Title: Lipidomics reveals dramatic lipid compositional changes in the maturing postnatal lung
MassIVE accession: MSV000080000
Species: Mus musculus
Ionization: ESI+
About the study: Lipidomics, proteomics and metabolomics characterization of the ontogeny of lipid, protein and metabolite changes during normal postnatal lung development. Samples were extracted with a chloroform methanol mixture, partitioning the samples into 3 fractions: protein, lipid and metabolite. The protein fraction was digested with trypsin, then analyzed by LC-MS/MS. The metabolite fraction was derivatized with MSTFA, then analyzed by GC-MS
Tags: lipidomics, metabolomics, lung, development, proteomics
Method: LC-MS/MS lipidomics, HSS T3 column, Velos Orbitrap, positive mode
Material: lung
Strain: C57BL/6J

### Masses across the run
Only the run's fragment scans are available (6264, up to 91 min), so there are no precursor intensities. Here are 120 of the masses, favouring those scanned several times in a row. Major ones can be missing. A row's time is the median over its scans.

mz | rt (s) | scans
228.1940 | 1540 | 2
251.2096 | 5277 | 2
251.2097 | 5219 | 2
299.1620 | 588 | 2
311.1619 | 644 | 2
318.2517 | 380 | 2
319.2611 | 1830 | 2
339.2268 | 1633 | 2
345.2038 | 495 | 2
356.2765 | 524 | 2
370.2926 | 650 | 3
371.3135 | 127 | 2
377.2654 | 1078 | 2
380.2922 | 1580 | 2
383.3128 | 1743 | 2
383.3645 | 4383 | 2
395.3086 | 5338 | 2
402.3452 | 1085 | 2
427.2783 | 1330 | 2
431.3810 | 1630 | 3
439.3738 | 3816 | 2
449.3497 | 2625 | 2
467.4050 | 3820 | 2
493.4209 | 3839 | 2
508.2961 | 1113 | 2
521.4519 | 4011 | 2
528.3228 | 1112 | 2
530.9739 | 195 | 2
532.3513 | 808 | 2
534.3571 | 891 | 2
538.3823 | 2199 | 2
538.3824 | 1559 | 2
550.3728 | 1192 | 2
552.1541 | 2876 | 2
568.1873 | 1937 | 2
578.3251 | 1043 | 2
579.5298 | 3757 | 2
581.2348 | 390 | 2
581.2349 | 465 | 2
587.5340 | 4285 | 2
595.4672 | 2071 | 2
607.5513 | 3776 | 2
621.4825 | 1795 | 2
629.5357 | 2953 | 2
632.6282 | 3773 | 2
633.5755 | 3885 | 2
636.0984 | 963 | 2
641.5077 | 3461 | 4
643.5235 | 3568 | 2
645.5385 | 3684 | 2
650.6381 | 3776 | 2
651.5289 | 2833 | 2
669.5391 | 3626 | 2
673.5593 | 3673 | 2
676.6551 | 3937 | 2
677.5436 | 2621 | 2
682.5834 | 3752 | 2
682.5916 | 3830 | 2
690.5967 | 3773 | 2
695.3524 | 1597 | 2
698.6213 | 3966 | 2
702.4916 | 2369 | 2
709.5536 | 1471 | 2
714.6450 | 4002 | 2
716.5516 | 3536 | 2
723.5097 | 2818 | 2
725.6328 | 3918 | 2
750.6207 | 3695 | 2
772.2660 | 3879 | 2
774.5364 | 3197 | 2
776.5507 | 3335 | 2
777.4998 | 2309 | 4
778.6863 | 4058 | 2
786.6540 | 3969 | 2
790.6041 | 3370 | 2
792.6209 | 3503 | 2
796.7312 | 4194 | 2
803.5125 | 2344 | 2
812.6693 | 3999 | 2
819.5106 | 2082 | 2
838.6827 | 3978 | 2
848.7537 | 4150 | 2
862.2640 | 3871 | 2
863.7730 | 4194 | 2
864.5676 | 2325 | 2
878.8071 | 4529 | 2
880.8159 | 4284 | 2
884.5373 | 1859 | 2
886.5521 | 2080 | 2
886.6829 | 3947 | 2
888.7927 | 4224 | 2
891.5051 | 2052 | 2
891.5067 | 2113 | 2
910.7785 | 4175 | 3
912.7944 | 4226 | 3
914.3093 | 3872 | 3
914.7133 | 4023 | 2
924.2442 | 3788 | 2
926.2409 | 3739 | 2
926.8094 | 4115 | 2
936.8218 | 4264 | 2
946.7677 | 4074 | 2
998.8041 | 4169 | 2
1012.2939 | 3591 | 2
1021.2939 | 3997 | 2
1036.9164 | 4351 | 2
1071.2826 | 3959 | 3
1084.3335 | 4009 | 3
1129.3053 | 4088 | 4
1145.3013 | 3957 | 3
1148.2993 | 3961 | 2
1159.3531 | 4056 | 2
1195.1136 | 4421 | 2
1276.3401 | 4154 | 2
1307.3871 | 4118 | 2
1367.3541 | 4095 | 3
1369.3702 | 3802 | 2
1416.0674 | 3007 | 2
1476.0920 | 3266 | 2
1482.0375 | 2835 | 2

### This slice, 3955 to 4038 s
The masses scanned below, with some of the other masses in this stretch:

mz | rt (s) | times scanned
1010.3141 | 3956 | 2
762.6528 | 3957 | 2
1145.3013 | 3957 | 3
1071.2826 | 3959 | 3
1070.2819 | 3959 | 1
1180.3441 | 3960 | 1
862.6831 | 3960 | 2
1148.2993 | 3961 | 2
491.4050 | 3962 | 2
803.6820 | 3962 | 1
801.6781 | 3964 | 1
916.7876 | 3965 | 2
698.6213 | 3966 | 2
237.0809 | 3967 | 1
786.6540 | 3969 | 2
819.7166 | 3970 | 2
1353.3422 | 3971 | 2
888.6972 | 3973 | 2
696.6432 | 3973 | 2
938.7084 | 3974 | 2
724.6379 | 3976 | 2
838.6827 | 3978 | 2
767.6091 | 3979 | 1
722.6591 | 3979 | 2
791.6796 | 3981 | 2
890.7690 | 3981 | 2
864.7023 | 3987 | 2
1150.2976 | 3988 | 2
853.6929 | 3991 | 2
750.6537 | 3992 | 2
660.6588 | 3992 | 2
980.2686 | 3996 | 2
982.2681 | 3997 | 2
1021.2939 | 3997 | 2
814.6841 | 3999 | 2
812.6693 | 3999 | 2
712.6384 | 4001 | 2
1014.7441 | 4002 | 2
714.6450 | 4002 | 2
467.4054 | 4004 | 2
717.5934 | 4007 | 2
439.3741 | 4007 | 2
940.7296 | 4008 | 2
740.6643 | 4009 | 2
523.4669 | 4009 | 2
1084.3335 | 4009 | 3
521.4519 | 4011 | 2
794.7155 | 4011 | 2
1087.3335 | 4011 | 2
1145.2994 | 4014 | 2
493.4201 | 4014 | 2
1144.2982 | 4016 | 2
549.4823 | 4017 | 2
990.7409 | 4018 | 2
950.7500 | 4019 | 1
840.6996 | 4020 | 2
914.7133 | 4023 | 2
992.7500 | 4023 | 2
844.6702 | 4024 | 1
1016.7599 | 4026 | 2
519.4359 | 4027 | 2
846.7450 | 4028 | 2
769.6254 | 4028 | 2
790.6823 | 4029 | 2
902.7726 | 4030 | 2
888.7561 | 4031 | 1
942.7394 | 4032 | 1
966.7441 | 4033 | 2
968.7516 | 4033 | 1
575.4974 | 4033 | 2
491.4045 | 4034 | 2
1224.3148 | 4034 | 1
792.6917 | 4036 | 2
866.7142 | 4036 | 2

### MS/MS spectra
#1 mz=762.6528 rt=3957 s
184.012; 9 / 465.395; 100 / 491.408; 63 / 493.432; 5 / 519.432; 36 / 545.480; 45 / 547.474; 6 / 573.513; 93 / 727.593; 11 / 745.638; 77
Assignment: Best ion formula, uncertain: C47H88NO6+.

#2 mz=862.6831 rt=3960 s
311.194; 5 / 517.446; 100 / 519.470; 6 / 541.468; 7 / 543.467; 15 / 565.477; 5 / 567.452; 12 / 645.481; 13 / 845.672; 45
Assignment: Best ion formula, uncertain: C55H92NO6+. This scan alone may not settle the call.
Peak assignments:
  517.446 C33H59NO3+•
  565.477 C35H65O5+
  645.481 C43H65O4+

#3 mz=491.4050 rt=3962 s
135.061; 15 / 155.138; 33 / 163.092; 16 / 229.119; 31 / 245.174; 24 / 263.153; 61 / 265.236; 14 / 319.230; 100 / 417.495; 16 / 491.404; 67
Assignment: The ion is C31H55O4+. This scan alone may not settle the call. Some main peaks are unassigned, so the spectrum may be mixed.

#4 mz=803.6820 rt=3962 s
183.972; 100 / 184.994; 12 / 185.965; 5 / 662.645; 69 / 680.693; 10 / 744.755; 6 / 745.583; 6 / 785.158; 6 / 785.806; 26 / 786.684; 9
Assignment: Best ion formula, uncertain: C49H91N2O6+. Another ion of the same compound would help confirm this. Some main peaks are unassigned, so the spectrum may be mixed.

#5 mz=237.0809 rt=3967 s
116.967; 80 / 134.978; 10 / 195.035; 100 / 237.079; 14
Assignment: Reads as inorganic or metal-containing ion.

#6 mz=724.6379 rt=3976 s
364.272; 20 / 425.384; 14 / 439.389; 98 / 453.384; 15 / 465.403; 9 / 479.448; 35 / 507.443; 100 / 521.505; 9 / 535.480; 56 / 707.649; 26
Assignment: Best ion formula, uncertain: C44H86NO6+.

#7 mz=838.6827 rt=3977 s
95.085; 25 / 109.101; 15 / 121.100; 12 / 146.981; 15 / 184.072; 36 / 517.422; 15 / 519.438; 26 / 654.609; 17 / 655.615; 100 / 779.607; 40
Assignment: Lipid: TG 50:7 (C53H88O6, [M+NH4]+).
Peak assignments:
  95.085 C7H11+
  109.101 C8H13+
  121.100 C9H13+
  517.422 C33H57O4+
  519.438 C33H59O4+
  655.615 C48H79+ (C5H13NO6 lost)

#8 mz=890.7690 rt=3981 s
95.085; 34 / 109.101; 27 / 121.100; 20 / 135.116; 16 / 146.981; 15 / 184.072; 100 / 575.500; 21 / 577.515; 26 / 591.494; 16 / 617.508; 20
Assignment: Small ions: 135.116 C10H15+, 121.100 C9H13+, 109.101 C8H13+, 95.085 C7H11+.

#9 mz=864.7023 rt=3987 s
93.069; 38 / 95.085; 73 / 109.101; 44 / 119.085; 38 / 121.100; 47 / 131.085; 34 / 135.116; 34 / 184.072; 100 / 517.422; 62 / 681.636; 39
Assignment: Level 3: TG 52:8 | C55H90O6 | [M+NH4]+. Sum composition; the individual chains are not resolved.
Peak assignments:
  93.069 C7H9+
  95.085 C7H11+
  109.101 C8H13+
  119.085 C9H11+
  121.100 C9H13+
  131.085 C10H11+
  135.116 C10H15+
  517.422 C33H57O4+
  681.636 C43H85O5+ (C12H9NO lost)

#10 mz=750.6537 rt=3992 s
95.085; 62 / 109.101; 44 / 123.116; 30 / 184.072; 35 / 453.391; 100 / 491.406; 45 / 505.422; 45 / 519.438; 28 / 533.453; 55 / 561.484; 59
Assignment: triacylglycerol; TG 43:2; C46H84O6; [M+NH4]+.
Peak assignments:
  95.085 C7H11+
  109.101 C8H13+
  123.116 C9H15+
  453.391 C28H53O4+
  491.406 C31H55O4+
  505.422 C32H57O4+
  519.438 C33H59O4+
  533.453 C34H61O4+
  561.484 C36H65O4+ (C10H23NO2 lost)

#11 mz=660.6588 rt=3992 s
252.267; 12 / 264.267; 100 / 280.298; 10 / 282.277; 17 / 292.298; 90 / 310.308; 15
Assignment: Level 3: Cer 44:1;O2 | C44H87NO3 | [M+H-H2O]+.
Peak assignments:
  252.267 C17H34N+
  264.267 C18H34N+
  280.298 C19H38N+
  282.277 C18H36NO+
  292.298 C20H38N+
  310.308 C20H40NO+

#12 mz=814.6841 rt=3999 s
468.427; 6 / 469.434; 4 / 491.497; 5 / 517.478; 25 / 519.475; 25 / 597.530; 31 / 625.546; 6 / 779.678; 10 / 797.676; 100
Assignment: The ion is C51H92NO6+. This scan alone may not settle the call. Some main peaks are unassigned, so the spectrum may be mixed.

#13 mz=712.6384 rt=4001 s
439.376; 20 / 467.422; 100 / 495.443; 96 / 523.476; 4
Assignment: The ion is C43H86NO6+. This scan alone may not settle the call.

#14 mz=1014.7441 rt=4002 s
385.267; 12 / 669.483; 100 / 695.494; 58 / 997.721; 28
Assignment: Best ion formula, uncertain: C67H100NO6+.
Peak assignments:
  669.483 C45H65O4+
  997.721 C67H97O6+ (NH3 lost)

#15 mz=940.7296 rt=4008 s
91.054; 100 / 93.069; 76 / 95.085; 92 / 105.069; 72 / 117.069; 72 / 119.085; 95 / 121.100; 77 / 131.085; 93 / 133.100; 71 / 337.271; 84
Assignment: TG 58:12, C61H94O6, [M+NH4]+ (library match).
Peak assignments:
  91.054 C7H7+
  93.069 C7H9+
  95.085 C7H11+
  105.069 C8H9+
  117.069 C9H9+
  119.085 C9H11+
  121.100 C9H13+
  131.085 C10H11+
  133.100 C10H13+
  337.271 C21H37O3+

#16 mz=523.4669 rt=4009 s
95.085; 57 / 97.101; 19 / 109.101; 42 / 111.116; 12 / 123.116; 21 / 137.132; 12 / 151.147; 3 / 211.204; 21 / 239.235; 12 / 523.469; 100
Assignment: The ion is C33H63O4+.
Peak assignments:
  95.085 C7H11+
  97.101 C7H13+
  109.101 C8H13+
  111.116 C8H15+
  123.116 C9H15+
  137.132 C10H17+
  151.147 C11H19+
  211.204 C14H27O+
  239.235 C16H31O+
  523.469 C33H63O4+ precursor

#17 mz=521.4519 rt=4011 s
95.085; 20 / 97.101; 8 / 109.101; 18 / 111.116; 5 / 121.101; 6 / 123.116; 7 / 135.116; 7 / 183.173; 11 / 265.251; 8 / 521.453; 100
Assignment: The ion is C33H61O4+. Class: Glycerolipids.
Peak assignments:
  95.085 C7H11+
  97.101 C7H13+
  109.101 C8H13+
  111.116 C8H15+
  121.101 C9H13+
  123.116 C9H15+
  135.116 C10H15+
  183.173 C12H23O+
  265.251 C18H33O+
  521.453 C33H61O4+ precursor

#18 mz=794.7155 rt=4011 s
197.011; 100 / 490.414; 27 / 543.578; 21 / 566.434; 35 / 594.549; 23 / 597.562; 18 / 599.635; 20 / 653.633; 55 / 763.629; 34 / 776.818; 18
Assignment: Best ion formula, uncertain: C49H96NO6+.

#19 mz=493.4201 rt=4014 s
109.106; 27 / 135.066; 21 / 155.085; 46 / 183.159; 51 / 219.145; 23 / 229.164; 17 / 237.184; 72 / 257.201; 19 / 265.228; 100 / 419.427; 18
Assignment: The ion is C31H57O4+. This scan alone may not settle the call.

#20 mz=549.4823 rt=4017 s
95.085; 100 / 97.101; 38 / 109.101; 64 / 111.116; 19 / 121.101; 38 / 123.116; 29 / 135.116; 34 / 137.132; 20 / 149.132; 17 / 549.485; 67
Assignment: The ion is C35H65O4+.
Peak assignments:
  95.085 C7H11+
  97.101 C7H13+
  109.101 C8H13+
  111.116 C8H15+
  121.101 C9H13+
  123.116 C9H15+
  135.116 C10H15+
  137.132 C10H17+
  149.132 C11H17+
  549.485 C35H65O4+ precursor

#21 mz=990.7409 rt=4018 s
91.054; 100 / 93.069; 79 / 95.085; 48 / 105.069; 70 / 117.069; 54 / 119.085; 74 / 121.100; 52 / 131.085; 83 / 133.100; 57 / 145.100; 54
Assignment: Likely formula C65H96O6 ([M+NH4]+, ion C65H100NO6+).
Peak assignments:
  91.054 C7H7+
  93.069 C7H9+
  95.085 C7H11+
  105.069 C8H9+
  117.069 C9H9+
  119.085 C9H11+
  121.100 C9H13+
  131.085 C10H11+
  133.100 C10H13+
  145.100 C11H13+

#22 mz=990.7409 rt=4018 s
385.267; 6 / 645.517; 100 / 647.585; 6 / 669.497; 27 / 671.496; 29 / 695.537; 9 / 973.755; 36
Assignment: The ion is C65H100NO6+. This scan alone may not settle the call.

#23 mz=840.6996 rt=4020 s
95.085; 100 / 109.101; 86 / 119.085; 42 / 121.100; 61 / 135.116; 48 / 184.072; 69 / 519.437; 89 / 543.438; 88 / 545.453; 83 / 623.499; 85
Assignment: Level 3: TG 50:6 | C53H90O6 | [M+NH4]+.
Peak assignments:
  95.085 C7H11+
  109.101 C8H13+
  119.085 C9H11+
  121.100 C9H13+
  135.116 C10H15+
  519.437 C33H59O4+
  543.438 C35H59O4+
  545.453 C35H61O4+
  623.499 C41H67O4+

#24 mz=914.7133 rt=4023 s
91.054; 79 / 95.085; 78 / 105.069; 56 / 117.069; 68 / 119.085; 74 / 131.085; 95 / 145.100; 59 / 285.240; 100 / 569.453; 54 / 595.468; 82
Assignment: Lipid: TG 56:11 (C59H92O6, [M+NH4]+).
Peak assignments:
  91.054 C7H7+
  95.085 C7H11+
  105.069 C8H9+
  117.069 C9H9+
  119.085 C9H11+
  131.085 C10H11+
  145.100 C11H13+
  285.240 C17H33O3+
  569.453 C37H61O4+
  595.468 C39H63O4+

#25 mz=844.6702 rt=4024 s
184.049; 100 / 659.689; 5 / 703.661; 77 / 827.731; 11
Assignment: Lipid: PE 43:1 (C48H94NO8P, [M+H]+). Only the total of carbons and double bonds is known.

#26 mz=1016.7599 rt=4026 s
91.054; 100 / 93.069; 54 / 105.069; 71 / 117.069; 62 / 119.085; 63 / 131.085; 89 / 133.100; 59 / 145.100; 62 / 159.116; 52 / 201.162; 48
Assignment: Likely formula C67H98O6 ([M+NH4]+, ion C67H102NO6+).
Peak assignments:
  91.054 C7H7+
  93.069 C7H9+
  105.069 C8H9+
  117.069 C9H9+
  119.085 C9H11+
  131.085 C10H11+
  133.100 C10H13+
  145.100 C11H13+
  159.116 C12H15+
  201.162 C15H21+

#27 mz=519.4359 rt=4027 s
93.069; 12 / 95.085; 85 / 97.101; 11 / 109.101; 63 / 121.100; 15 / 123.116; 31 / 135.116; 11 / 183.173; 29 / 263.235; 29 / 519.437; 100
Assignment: The ion is C33H59O4+. Class: Glycerolipids.
Peak assignments:
  93.069 C7H9+
  95.085 C7H11+
  97.101 C7H13+
  109.101 C8H13+
  121.100 C9H13+
  123.116 C9H15+
  135.116 C10H15+
  183.173 C12H23O+
  263.235 C18H31O+
  519.437 C33H59O4+ precursor

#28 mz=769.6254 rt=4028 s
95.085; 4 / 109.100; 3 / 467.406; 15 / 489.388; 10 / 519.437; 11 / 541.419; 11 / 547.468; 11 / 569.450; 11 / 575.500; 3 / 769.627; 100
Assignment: Likely formula C47H86O6 ([M+Na]+, ion C47H86NaO6+). Class: Glycerolipids.
Peak assignments:
  95.085 C7H11+
  109.100 C8H13+
  489.388 C29H54NaO4+
  541.419 C33H58NaO4+
  569.450 C35H62NaO4+
  769.627 C47H86NaO6+ precursor

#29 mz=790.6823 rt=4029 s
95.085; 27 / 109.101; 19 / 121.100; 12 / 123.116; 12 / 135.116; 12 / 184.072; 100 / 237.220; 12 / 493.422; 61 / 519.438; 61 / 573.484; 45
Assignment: [M+NH4]+ of TG 46:3, C49H88O6 (rule-based lipid annotation).
Peak assignments:
  95.085 C7H11+
  109.101 C8H13+
  121.100 C9H13+
  123.116 C9H15+
  135.116 C10H15+
  237.220 C16H29O+
  493.422 C31H57O4+
  519.438 C33H59O4+
  573.484 C37H65O4+

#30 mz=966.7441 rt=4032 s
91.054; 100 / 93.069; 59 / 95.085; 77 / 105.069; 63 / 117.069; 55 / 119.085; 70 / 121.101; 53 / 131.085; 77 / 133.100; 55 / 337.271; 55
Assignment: [M+NH4]+ of TG 60:13, C63H96O6 (rule-based lipid annotation).
Peak assignments:
  91.054 C7H7+
  93.069 C7H9+
  95.085 C7H11+
  105.069 C8H9+
  117.069 C9H9+
  119.085 C9H11+
  121.101 C9H13+
  131.085 C10H11+
  133.100 C10H13+
  337.271 C21H37O3+

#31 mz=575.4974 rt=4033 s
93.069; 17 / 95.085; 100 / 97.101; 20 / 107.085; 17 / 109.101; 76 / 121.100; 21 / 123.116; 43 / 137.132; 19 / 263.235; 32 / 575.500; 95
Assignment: Likely formula C37H68O5 ([M+H-H2O]+, ion C37H67O4+).
Peak assignments:
  93.069 C7H9+
  95.085 C7H11+
  97.101 C7H13+
  107.085 C8H11+
  109.101 C8H13+
  121.100 C9H13+
  123.116 C9H15+
  137.132 C10H17+
  263.235 C18H31O+
  575.500 C37H67O4+ precursor

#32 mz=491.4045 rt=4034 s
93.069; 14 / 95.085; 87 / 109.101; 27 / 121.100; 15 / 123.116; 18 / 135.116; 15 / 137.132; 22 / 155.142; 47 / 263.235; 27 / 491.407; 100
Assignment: The ion is C31H55O4+.
Peak assignments:
  93.069 C7H9+
  95.085 C7H11+
  109.101 C8H13+
  121.100 C9H13+
  123.116 C9H15+
  135.116 C10H15+
  137.132 C10H17+
  155.142 C10H19O+
  263.235 C18H31O+
  491.407 C31H55O4+ precursor

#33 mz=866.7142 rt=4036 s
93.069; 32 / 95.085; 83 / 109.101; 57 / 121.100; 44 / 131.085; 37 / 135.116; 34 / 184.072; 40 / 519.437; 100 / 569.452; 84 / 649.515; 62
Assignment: Lipid: TG 52:7 (C55H92O6, [M+NH4]+).
Peak assignments:
  93.069 C7H9+
  95.085 C7H11+
  109.101 C8H13+
  121.100 C9H13+
  131.085 C10H11+
  135.116 C10H15+
  519.437 C33H59O4+
  569.452 C37H61O4+
  649.515 C43H69O4+

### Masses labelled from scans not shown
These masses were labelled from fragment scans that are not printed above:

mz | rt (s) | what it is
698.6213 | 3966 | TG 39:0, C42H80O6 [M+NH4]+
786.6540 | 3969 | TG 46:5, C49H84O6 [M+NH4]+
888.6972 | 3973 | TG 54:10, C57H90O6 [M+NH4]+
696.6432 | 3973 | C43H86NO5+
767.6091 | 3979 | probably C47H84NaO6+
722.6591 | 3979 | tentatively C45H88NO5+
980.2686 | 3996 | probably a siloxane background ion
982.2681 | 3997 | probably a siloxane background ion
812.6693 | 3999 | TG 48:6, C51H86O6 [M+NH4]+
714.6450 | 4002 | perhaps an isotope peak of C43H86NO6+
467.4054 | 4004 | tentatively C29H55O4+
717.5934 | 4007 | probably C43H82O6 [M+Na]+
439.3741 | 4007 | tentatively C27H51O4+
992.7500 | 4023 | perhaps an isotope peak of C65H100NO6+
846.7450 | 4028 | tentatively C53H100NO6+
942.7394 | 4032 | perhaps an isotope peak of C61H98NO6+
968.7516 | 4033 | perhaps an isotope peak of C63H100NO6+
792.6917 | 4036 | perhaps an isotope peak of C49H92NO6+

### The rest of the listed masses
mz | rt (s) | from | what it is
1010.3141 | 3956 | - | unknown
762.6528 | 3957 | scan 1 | tentatively C47H88NO6+
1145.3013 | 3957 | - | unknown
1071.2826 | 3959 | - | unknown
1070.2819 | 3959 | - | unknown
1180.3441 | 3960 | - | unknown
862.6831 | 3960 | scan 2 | tentatively C55H92NO6+
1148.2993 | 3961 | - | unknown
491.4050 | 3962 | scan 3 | probably C31H55O4+ (the spectrum may be mixed)
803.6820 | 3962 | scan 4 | tentatively C49H91N2O6+ (the spectrum may be mixed)
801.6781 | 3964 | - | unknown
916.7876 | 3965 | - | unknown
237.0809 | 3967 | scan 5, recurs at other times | probably an inorganic or metal-containing ion (perhaps background, or a peak's tail)
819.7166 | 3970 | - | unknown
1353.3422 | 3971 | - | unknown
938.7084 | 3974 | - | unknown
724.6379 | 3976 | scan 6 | tentatively C44H86NO6+
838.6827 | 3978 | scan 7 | TG 50:7, C53H88O6 [M+NH4]+
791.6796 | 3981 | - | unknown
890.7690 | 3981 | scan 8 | unknown
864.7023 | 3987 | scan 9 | TG 52:8, C55H90O6 [M+NH4]+
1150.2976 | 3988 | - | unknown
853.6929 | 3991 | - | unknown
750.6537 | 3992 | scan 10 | TG 43:2, C46H84O6 [M+NH4]+
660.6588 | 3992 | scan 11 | Cer 44:1;O2, C44H87NO3 [M+H-H2O]+
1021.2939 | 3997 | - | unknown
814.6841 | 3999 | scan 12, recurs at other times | probably C51H92NO6+ (the spectrum may be mixed) (perhaps background, or a peak's tail)
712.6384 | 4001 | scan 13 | probably C43H86NO6+
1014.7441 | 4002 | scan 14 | tentatively C67H100NO6+
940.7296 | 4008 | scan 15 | putatively TG 58:12, C61H94O6 [M+NH4]+
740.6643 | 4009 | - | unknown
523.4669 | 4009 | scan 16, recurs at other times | C33H63O4+ (perhaps background, or a peak's tail)
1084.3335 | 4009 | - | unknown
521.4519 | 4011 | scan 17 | C33H61O4+
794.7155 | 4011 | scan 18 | tentatively C49H96NO6+
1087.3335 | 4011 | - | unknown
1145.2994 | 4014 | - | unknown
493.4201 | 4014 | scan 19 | probably C31H57O4+
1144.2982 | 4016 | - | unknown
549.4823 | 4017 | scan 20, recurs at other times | C35H65O4+ (perhaps background, or a peak's tail)
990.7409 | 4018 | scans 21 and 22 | probably C65H96O6 [M+NH4]+
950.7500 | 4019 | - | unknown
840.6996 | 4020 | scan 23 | TG 50:6, C53H90O6 [M+NH4]+
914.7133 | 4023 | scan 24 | TG 56:11, C59H92O6 [M+NH4]+
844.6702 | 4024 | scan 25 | PE 43:1, C48H94NO8P [M+H]+
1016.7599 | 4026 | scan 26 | probably C67H98O6 [M+NH4]+
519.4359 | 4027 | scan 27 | C33H59O4+
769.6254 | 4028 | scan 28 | probably C47H86O6 [M+Na]+
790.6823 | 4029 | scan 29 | TG 46:3, C49H88O6 [M+NH4]+
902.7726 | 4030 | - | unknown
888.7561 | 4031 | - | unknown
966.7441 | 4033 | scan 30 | TG 60:13, C63H96O6 [M+NH4]+
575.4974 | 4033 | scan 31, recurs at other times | probably C37H68O5 [M+H-H2O]+ (perhaps background, or a peak's tail)
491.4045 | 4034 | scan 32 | C31H55O4+
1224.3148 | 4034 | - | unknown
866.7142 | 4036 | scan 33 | TG 52:7, C55H92O6 [M+NH4]+